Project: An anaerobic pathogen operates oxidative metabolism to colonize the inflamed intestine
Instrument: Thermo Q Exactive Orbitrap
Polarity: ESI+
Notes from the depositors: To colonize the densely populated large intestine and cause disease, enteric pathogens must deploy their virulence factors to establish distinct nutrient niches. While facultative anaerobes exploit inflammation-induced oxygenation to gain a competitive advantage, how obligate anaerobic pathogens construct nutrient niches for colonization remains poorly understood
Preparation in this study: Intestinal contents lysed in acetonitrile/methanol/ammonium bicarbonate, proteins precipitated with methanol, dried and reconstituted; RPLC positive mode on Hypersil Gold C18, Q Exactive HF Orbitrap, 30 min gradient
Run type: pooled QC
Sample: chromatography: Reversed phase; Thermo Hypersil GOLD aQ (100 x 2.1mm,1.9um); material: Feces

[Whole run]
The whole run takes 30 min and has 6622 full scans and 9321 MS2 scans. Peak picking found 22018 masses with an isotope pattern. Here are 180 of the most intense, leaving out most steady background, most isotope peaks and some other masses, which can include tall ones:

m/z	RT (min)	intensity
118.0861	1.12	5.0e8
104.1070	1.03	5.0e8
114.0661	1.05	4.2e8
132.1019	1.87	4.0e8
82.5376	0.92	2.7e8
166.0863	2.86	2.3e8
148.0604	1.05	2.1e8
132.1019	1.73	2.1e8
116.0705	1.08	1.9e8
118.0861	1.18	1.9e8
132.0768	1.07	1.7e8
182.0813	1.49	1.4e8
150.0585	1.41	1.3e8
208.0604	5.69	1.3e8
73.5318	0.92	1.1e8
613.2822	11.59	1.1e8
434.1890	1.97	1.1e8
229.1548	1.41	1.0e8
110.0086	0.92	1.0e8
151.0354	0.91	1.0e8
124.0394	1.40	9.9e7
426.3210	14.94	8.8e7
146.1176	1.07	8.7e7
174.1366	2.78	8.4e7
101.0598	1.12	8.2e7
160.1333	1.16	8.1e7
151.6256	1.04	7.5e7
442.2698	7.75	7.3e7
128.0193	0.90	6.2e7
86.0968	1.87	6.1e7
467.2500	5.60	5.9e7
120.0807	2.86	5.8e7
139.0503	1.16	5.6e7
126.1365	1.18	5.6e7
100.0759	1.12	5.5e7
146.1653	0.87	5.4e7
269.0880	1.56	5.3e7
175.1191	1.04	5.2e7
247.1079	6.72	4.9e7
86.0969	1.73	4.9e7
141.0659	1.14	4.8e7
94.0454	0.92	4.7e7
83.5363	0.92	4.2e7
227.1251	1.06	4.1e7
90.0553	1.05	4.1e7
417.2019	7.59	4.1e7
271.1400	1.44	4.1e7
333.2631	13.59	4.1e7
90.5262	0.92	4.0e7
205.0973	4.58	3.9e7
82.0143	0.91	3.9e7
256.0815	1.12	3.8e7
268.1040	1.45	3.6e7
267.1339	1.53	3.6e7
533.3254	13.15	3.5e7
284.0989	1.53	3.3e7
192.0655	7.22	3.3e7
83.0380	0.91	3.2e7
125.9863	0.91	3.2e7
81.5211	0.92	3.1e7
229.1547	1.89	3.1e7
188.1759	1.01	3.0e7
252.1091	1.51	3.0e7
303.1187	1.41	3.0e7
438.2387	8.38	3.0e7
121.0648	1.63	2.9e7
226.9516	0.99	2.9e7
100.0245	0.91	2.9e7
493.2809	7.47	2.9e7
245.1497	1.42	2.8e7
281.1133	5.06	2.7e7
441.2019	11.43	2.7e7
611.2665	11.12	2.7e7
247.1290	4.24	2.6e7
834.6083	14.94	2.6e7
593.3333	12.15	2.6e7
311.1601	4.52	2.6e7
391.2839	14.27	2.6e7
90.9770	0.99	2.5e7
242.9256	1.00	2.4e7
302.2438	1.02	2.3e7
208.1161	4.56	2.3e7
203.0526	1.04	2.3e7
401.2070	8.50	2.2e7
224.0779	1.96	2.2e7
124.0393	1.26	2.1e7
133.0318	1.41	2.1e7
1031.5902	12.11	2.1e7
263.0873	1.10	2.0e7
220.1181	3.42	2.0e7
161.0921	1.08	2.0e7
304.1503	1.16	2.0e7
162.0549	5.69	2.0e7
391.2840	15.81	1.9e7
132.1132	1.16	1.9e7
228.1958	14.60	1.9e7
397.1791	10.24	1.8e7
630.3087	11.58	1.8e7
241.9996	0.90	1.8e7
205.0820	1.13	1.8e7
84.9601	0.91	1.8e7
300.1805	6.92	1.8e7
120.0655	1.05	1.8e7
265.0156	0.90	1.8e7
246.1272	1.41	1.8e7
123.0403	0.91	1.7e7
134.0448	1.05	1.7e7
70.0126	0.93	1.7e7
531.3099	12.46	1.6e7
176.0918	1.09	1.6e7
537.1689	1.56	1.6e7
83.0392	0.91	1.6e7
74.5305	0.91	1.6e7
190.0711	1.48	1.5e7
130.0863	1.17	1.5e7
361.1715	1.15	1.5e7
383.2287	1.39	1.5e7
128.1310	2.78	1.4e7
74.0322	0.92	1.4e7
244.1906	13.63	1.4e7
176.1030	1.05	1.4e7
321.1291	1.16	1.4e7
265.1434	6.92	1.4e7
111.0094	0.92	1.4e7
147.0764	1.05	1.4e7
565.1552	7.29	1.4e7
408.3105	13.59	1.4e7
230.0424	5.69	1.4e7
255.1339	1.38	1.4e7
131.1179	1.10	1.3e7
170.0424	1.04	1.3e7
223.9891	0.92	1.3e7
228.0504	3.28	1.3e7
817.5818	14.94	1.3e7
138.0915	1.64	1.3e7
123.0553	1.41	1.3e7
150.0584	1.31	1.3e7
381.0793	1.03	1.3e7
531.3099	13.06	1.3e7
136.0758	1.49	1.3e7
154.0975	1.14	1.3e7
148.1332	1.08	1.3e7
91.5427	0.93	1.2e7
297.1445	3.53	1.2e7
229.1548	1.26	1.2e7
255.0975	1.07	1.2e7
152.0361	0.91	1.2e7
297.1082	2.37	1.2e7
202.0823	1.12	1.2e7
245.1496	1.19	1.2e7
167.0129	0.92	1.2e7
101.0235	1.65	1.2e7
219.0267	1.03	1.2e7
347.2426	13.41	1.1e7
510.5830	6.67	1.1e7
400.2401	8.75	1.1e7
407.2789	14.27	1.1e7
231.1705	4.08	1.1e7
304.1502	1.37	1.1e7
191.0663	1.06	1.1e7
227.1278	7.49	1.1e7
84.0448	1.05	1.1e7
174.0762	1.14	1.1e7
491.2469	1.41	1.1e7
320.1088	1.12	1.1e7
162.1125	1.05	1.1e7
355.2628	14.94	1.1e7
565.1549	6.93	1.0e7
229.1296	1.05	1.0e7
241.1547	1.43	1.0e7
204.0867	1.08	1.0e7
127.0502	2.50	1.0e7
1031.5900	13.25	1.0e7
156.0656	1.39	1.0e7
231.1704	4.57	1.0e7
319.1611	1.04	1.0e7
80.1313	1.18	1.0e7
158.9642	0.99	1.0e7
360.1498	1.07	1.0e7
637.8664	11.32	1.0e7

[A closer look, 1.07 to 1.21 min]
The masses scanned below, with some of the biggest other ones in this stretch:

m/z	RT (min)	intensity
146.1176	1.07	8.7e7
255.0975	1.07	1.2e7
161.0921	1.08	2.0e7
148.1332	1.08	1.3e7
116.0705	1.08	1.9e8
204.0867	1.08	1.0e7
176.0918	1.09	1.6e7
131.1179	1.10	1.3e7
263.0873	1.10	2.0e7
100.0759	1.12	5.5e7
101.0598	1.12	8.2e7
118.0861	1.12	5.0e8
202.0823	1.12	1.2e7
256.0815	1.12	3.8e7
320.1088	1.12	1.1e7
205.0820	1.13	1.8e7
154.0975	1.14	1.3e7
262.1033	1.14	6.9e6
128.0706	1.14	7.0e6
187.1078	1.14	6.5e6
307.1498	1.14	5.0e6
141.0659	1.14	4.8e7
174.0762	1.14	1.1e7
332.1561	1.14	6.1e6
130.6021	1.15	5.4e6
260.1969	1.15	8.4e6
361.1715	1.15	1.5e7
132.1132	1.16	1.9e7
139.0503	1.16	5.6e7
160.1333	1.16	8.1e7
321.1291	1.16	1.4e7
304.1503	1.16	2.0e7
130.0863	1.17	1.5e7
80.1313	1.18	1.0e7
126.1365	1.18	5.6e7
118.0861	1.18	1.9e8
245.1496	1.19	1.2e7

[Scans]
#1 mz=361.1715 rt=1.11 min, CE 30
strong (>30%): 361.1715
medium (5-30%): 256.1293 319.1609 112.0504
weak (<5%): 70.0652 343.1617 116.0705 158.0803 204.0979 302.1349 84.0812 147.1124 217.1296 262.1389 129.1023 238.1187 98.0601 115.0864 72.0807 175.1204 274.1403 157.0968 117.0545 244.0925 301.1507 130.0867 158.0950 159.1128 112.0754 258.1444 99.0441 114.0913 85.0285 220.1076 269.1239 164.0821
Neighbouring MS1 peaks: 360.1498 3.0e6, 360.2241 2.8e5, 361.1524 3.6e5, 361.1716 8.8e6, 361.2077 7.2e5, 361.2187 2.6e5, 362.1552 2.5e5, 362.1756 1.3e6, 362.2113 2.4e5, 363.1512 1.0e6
Ion C14H25N4O7+, likely [M+H]+ of C14H24N4O7; structure open. Confidence 0.77.
Structure candidates for C14H24N4O7 [M+H]+, most likely first: 0.15 CC(=O)NC(CCCN=C1NC(=O)C(CC(O)C(O)CO)N1)C(=O)O (in silico); 0.06 CC(=O)NC(CCCN=C1NC(C)(O)C(O)C(C)(C(=O)O)N1)C(=O)O; 0.79 something else
Annotated peaks: m/z 70.0652 C4H8N+; m/z 72.0807 C4H10N+; m/z 84.0812 C5H10N+; m/z 85.0285 C4H5O2+; m/z 98.0601 C5H8NO+; m/z 99.0441 C5H7O2+; m/z 112.0504 C4H6N3O+; m/z 112.0754 C6H10NO+; m/z 114.0913 C6H12NO+; m/z 115.0864 C5H11N2O+; m/z 116.0705 C5H10NO2+; m/z 117.0545 C5H9O3+; m/z 129.1023 C6H13N2O+; m/z 130.0867 C6H12NO2+; m/z 147.1124 C6H15N2O2+; m/z 157.0968 C7H13N2O2+; m/z 159.1128 C7H15N2O2+; m/z 164.0821 C8H10N3O+; m/z 204.0979 C7H14N3O4+; m/z 217.1296 C8H17N4O3+; m/z 220.1076 C11H14N3O2+; m/z 238.1187 C11H16N3O3+; m/z 244.0925 C9H14N3O5+; m/z 256.1293 C11H18N3O4+; m/z 258.1444 C11H20N3O4+; m/z 262.1389 C10H20N3O5+ loss of C4H5NO2; m/z 269.1239 C11H17N4O4+ loss of C3H8O3; m/z 274.1403 C11H20N3O5+ loss of C3H5NO2; m/z 301.1507 C12H21N4O5+ loss of C2H4O2; m/z 302.1349 C12H20N3O6+ loss of C2H5NO; m/z 319.1609 C12H23N4O6+ loss of C2H2O; m/z 343.1617 C14H23N4O6+ loss of H2O; m/z 361.1715 precursor

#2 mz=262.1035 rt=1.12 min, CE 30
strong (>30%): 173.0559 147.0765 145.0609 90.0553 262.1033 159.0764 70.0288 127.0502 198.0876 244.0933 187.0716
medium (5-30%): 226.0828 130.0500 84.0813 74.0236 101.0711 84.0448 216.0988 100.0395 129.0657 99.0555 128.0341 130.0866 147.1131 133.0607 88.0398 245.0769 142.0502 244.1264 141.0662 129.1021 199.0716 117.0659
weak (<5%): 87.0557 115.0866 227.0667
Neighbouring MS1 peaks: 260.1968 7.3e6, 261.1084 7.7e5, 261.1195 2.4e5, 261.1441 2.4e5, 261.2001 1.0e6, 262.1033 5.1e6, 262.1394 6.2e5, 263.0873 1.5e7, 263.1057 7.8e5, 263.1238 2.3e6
Ion C9H16N3O6+, likely [M+H]+ of C9H15N3O6; structure open. Confidence 0.99.
Structure candidates for C9H15N3O6 [M+H]+, most likely first: 0.07 CC(NC(=O)CNC(=O)CC(N)C(=O)O)C(=O)O (in silico); 0.05 Asp-Gly-Ala, CC(NC(=O)CNC(=O)C(N)CC(=O)O)C(=O)O; 0.88 something else
Annotated peaks: m/z 70.0288 C3H4NO+; m/z 74.0236 C2H4NO2+; m/z 84.0448 C4H6NO+; m/z 84.0813 C5H10N+; m/z 87.0557 C3H7N2O+; m/z 88.0398 C3H6NO2+; m/z 90.0553 C3H8NO2+; m/z 99.0555 C4H7N2O+; m/z 100.0395 C4H6NO2+; m/z 101.0711 C4H9N2O+; m/z 115.0866 C5H11N2O+; m/z 117.0659 C4H9N2O2+; m/z 127.0502 C5H7N2O2+; m/z 128.0341 C5H6NO3+; m/z 129.0657 C5H9N2O2+; m/z 129.1021 C6H13N2O+; m/z 130.0500 C5H8NO3+; m/z 130.0866 C6H12NO2+; m/z 133.0607 C4H9N2O3+; m/z 141.0662 C6H9N2O2+; m/z 142.0502 C6H8NO3+; m/z 145.0609 C5H9N2O3+; m/z 147.0765 C5H11N2O3+; m/z 147.1131 C6H15N2O2+; m/z 159.0764 C6H11N2O3+; m/z 173.0559 C6H9N2O4+ loss of C3H7NO2; m/z 187.0716 C7H11N2O4+ loss of C2H5NO2; m/z 198.0876 C8H12N3O3+ loss of CH2O2 + H2O; m/z 199.0716 C8H11N2O4+ loss of CH5NO2; m/z 216.0988 C8H14N3O4+ loss of CH2O2; m/z 226.0828 C9H12N3O4+ loss of 2 H2O; m/z 227.0667 C9H11N2O5+ loss of H2O + NH3; m/z 244.0933 C9H14N3O5+ loss of H2O; m/z 245.0769 C9H13N2O6+ loss of NH3; m/z 262.1033 precursor

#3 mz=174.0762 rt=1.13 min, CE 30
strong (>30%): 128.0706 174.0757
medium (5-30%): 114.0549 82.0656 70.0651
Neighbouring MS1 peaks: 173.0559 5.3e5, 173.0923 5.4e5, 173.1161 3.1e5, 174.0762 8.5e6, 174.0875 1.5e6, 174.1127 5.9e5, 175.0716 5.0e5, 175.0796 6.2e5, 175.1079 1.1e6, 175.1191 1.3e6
Ion C7H12NO4+, likely [M+H]+ of C7H11NO4; structure open. Confidence 0.96.
Annotated peaks: m/z 70.0651 C4H8N+; m/z 82.0656 C5H8N+ loss of C2H4O4; m/z 114.0549 C5H8NO2+ loss of C2H4O2; m/z 128.0706 C6H10NO2+ loss of CH2O2; m/z 174.0757 precursor

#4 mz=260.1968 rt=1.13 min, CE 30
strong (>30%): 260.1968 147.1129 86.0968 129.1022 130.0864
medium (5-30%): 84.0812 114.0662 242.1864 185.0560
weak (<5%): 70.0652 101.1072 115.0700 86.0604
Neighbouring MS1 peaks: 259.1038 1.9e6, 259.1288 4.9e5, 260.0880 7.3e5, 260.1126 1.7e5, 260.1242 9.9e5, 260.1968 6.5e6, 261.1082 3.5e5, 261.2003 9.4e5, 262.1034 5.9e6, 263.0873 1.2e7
Ion C12H26N3O3+, likely [M+H]+ of C12H25N3O3; structure open. Confidence 0.98.
Structure candidates for C12H25N3O3 [M+H]+, most likely first: 0.20 isoleucyl-lysine, CCC(C)C(N)C(=O)NC(CCCCN)C(=O)O; 0.12 leucyllysine, CC(C)CC(N)C(=O)NC(CCCCN)C(=O)O; 0.68 something else
Annotated peaks: m/z 70.0652 C4H8N+; m/z 84.0812 C5H10N+; m/z 86.0968 C5H12N+; m/z 101.1072 C5H13N2+; m/z 114.0662 C4H8N3O+; m/z 129.1022 C6H13N2O+; m/z 130.0864 C6H12NO2+; m/z 147.1129 C6H15N2O2+; m/z 242.1864 C12H24N3O2+ loss of H2O; m/z 260.1968 precursor

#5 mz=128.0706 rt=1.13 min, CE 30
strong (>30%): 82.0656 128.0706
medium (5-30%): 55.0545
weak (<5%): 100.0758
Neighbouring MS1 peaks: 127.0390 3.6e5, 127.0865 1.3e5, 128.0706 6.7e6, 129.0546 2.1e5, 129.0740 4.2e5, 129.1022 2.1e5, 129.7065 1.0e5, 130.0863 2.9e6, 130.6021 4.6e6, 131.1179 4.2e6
Appears at about the same time as scan 3, whose fragments include this mass, so it may be a piece formed before the scan. Going by this scan only: The ion is C6H10NO2+. Confidence 1.00.
Structure candidates, most likely first: 0.16 O=C(O)C1=NCCCC1 as [M+H]+; 0.07 Isoguvacine, O=C(O)C1=CCNCC1 as [M+H]+; 0.04 O=C(O)C1CCC(O)CN1 as [M+H-H2O]+; 0.04 4-Methylene-proline, C=C1CNC(C(=O)O)C1 as [M+H]+; 0.69 something else
Annotated peaks: m/z 55.0545 C4H7+ loss of C2H3NO2; m/z 82.0656 C5H8N+ loss of CH2O2; m/z 100.0758 C5H10NO+ loss of CO; m/z 128.0706 precursor

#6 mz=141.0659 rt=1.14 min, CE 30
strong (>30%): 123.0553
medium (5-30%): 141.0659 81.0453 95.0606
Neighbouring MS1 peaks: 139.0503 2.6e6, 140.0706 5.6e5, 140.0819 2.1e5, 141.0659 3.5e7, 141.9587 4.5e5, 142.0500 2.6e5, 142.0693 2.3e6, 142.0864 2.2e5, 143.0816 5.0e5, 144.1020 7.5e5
Tentatively imidazole propionate, O=C(O)CCc1c[nH]cn1 (C6H8N2O2, [M+H]+). Confidence 0.53. Class: Azoles.
Structure candidates for C6H8N2O2 [M+H]+, most likely first: 0.53 imidazole propionate, O=C(O)CCc1c[nH]cn1; 0.05 2-(1,2-dihydropyrazin-2-yl)acetic acid, O=C(O)CC1C=NC=CN1; 0.42 something else
Annotated peaks: m/z 81.0453 C4H5N2+ loss of C2H4O2; m/z 95.0606 C5H7N2+ loss of CH2O2; m/z 123.0553 C6H7N2O+ loss of H2O; m/z 141.0659 precursor

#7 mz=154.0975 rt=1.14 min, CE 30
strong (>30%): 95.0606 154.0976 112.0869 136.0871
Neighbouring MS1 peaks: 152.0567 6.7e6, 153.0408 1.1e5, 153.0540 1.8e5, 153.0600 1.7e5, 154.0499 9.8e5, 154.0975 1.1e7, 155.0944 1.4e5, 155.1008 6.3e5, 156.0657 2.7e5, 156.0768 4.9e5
Likely N-Acetylhistamine, CC(=O)NCCc1c[nH]cn1 (C7H11N3O, [M+H]+). Confidence 0.88.
Structure candidates for C7H11N3O [M+H]+, most likely first: 0.88 N-Acetylhistamine, CC(=O)NCCc1c[nH]cn1; 0.12 something else
Annotated peaks: m/z 95.0606 C5H7N2+ from *CCc1c[nH]cn1; m/z 112.0869 C5H10N3+ loss of C2H2O; m/z 136.0871 C7H10N3+ loss of H2O; m/z 154.0976 precursor

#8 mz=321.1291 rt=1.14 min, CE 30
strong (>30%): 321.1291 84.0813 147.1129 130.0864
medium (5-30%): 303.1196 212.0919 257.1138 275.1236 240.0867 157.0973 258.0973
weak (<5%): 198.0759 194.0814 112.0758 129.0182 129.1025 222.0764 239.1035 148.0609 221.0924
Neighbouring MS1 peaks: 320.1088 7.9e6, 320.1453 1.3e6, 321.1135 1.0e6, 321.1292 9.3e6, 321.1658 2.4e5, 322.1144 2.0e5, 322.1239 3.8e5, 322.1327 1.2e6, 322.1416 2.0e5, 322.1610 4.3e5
Ion C12H21N2O8+, likely [M+H]+ of C12H20N2O8; structure open. Confidence 0.99.
Structure candidates for C12H20N2O8 [M+H]+, most likely first: 0.16 NC(CCCCNC(=O)C(O)(CC(=O)O)CC(=O)O)C(=O)O; 0.03 NCCCCC(NC(=O)C(O)(CC(=O)O)CC(=O)O)C(=O)O (in silico); 0.03 NCCCCC(N)C(=O)OC(=O)CC(O)(CC(=O)O)C(=O)O; 0.03 NC(CCCCNC(=O)CC(O)(CC(=O)O)C(=O)O)C(=O)O (in silico); 0.75 something else
Annotated peaks: m/z 84.0813 C5H10N+; m/z 112.0758 C6H10NO+; m/z 129.0182 C5H5O4+; m/z 129.1025 C6H13N2O+; m/z 130.0864 C6H12NO2+; m/z 147.1129 C6H15N2O2+; m/z 157.0973 C7H13N2O2+; m/z 194.0814 C10H12NO3+; m/z 198.0759 C9H12NO4+; m/z 212.0919 C10H14NO4+; m/z 222.0764 C11H12NO4+; m/z 240.0867 C11H14NO5+; m/z 257.1138 C11H17N2O5+ loss of CH2O2 + H2O; m/z 258.0973 C11H16NO6+ loss of CH5NO2; m/z 275.1236 C11H19N2O6+ loss of CH2O2; m/z 303.1196 C12H19N2O7+ loss of H2O; m/z 321.1291 precursor

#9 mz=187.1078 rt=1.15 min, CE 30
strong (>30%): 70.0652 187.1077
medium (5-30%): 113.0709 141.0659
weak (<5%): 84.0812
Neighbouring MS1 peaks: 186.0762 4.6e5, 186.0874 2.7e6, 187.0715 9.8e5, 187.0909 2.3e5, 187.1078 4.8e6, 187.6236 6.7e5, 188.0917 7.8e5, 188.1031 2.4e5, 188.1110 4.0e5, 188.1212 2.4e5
Ion C8H15N2O3+, likely [M+H]+ of C8H14N2O3; structure open. Confidence 0.81.
Structure candidates for C8H14N2O3 [M+H]+, most likely first: 0.38 H-pro-ala-oh, CC(NC(=O)C1CCCN1)C(=O)O; 0.62 something else
Annotated peaks: m/z 70.0652 C4H8N+; m/z 113.0709 C5H9N2O+ loss of C3H6O2; m/z 141.0659 C6H9N2O2+ loss of C2H6O; m/z 187.1077 precursor

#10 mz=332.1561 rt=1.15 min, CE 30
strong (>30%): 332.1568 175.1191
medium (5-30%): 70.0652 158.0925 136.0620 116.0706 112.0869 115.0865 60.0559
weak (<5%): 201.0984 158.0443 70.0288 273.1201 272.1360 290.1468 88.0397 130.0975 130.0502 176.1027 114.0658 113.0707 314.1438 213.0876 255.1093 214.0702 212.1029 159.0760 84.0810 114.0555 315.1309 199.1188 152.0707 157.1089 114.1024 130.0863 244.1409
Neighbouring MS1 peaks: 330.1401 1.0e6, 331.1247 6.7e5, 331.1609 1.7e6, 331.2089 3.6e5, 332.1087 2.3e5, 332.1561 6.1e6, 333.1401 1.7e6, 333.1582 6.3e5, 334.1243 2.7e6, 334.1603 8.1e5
Ion C12H22N5O6+, likely [M+H]+ of C12H21N5O6; structure open. Confidence 0.99.
Annotated peaks: m/z 70.0288 C3H4NO+; m/z 70.0652 C4H8N+; m/z 84.0810 C5H10N+; m/z 88.0397 C3H6NO2+; m/z 112.0869 C5H10N3+; m/z 113.0707 C5H9N2O+; m/z 114.0555 C5H8NO2+; m/z 114.0658 C4H8N3O+; m/z 115.0865 C5H11N2O+; m/z 116.0706 C5H10NO2+; m/z 130.0502 C5H8NO3+; m/z 130.0975 C5H12N3O+; m/z 136.0620 C5H6N5+; m/z 158.0443 C6H8NO4+; m/z 158.0925 C6H12N3O2+; m/z 159.0760 C6H11N2O3+; m/z 175.1191 C6H15N4O2+; m/z 176.1027 C6H14N3O3+; m/z 199.1188 C8H15N4O2+; m/z 201.0984 C7H13N4O3+; m/z 212.1029 C9H14N3O3+; m/z 213.0876 C9H13N2O4+; m/z 214.0702 C9H12NO5+; m/z 255.1093 C10H15N4O4+ loss of C2H7NO2; m/z 272.1360 C10H18N5O4+ loss of C2H4O2; m/z 273.1201 C10H17N4O5+ loss of C2H5NO; m/z 290.1468 C10H20N5O5+ loss of C2H2O; m/z 315.1309 C12H19N4O6+ loss of NH3; m/z 332.1568 precursor

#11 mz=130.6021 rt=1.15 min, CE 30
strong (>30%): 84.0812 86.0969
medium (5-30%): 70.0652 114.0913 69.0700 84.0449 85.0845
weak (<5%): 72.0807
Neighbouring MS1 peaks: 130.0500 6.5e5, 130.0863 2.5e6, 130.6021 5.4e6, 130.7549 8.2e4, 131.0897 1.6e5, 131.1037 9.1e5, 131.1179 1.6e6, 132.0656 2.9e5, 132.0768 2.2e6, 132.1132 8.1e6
Formula: undetermined. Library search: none. The spectrum may be mixed.

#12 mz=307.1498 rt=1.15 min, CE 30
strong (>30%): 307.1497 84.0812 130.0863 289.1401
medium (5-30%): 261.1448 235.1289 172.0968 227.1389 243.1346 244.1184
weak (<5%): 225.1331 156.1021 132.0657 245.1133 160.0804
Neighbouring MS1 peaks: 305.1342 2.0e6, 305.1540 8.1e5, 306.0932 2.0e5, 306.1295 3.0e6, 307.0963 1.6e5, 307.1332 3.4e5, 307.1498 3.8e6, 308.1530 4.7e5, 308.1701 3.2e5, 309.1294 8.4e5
Ion C12H23N2O7+, likely [M+H]+ of C12H22N2O7; structure open. Confidence 0.96.
Annotated peaks: m/z 84.0812 C5H10N+; m/z 130.0863 C6H12NO2+; m/z 156.1021 C8H14NO2+; m/z 172.0968 C8H14NO3+; m/z 225.1331 C9H21O6+ loss of C3H2N2O; m/z 227.1389 C11H19N2O3+ loss of CH4O4; m/z 235.1289 C9H19N2O5+ loss of C3H4O2; m/z 243.1346 C11H19N2O4+ loss of CH2O2 + H2O; m/z 244.1184 C11H18NO5+ loss of CH5NO2; m/z 261.1448 C11H21N2O5+ loss of CH2O2; m/z 289.1401 C12H21N2O6+ loss of H2O; m/z 307.1497 precursor

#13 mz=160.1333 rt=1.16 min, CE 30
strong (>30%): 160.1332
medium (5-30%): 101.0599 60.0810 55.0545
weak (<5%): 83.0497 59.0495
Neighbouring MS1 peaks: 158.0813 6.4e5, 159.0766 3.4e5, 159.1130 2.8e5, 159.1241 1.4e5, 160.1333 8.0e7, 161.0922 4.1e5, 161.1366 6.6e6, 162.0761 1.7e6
The ion is C8H18NO2+. Confidence 1.00.
Annotated peaks: m/z 55.0545 C4H7+; m/z 60.0810 C3H10N+; m/z 83.0497 C5H7O+; m/z 101.0599 C5H9O2+ loss of C3H9N; m/z 160.1332 precursor

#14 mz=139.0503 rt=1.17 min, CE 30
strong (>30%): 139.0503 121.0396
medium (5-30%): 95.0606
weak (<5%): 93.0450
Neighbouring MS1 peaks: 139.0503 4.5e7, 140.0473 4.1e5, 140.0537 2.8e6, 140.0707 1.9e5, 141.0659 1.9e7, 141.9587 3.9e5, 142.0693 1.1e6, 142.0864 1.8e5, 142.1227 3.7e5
The ion is C6H7N2O2+. Possibly formed in the source. Confidence 1.00.
Annotated peaks: m/z 93.0450 C5H5N2+ loss of CH2O2; m/z 95.0606 C5H7N2+ loss of CO2; m/z 121.0396 C6H5N2O+ loss of H2O; m/z 139.0503 precursor

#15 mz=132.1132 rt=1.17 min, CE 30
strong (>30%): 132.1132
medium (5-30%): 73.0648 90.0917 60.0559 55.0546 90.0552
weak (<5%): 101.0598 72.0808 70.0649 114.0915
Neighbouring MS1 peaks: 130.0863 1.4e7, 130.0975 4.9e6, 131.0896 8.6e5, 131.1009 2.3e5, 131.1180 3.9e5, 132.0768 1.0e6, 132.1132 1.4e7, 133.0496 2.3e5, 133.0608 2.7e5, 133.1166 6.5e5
Tentatively 4-Guanidino-1-butanol, N=C(N)NCCCCO (C5H13N3O, [M+H]+). Confidence 0.66.
Structure candidates for C5H13N3O [M+H]+, most likely first: 0.66 4-Guanidino-1-butanol, N=C(N)NCCCCO; 0.34 something else
Annotated peaks: m/z 55.0546 C4H7+ loss of CH7N3O; m/z 70.0649 C4H8N+ loss of CH6N2O; m/z 72.0808 C4H10N+ loss of CH4N2O; m/z 73.0648 C4H9O+ loss of CH5N3; m/z 90.0917 C4H12NO+ loss of CH2N2; m/z 132.1132 precursor

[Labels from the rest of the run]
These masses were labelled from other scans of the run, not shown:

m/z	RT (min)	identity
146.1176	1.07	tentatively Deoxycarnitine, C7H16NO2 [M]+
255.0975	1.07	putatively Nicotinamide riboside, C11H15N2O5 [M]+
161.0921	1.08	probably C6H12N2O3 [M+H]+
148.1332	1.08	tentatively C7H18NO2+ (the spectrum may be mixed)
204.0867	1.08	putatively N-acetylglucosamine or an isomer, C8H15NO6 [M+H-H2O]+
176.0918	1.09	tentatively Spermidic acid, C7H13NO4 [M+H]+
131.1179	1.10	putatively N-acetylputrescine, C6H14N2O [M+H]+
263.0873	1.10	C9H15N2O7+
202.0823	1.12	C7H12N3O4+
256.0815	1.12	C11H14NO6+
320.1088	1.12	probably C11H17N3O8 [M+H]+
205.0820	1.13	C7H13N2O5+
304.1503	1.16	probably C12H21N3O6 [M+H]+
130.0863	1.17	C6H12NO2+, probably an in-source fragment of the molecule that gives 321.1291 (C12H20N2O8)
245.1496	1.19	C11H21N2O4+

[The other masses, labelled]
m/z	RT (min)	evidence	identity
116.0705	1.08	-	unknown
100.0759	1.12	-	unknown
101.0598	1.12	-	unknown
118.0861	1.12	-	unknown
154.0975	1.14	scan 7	likely N-Acetylhistamine, C7H11N3O [M+H]+
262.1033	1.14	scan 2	probably C9H15N3O6 [M+H]+
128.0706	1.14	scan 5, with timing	C6H10NO2+, probably an in-source fragment of the molecule that gives 174.0762 (C7H11NO4)
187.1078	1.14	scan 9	probably C8H14N2O3 [M+H]+
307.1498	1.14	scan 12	probably C12H22N2O7 [M+H]+
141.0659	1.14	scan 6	tentatively imidazole propionate, C6H8N2O2 [M+H]+
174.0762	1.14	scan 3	probably C7H11NO4 [M+H]+
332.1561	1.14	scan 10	probably C12H21N5O6 [M+H]+
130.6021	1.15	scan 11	unknown
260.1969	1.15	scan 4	probably C12H25N3O3 [M+H]+
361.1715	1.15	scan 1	probably C14H24N4O7 [M+H]+
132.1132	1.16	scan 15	tentatively 4-Guanidino-1-butanol, C5H13N3O [M+H]+
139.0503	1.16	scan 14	C6H7N2O2+
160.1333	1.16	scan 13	C8H18NO2+
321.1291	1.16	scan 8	probably C12H20N2O8 [M+H]+
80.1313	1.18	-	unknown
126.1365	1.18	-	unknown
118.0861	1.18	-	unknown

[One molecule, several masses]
- At 1.14 min, 2 masses probably come from one molecule, C7H11NO4: 174.0762 [M+H]+ and 128.0706 fragment.
- At 1.16 min, 2 masses probably come from one molecule, C12H20N2O8: 321.1291 [M+H]+ and 130.0863 fragment.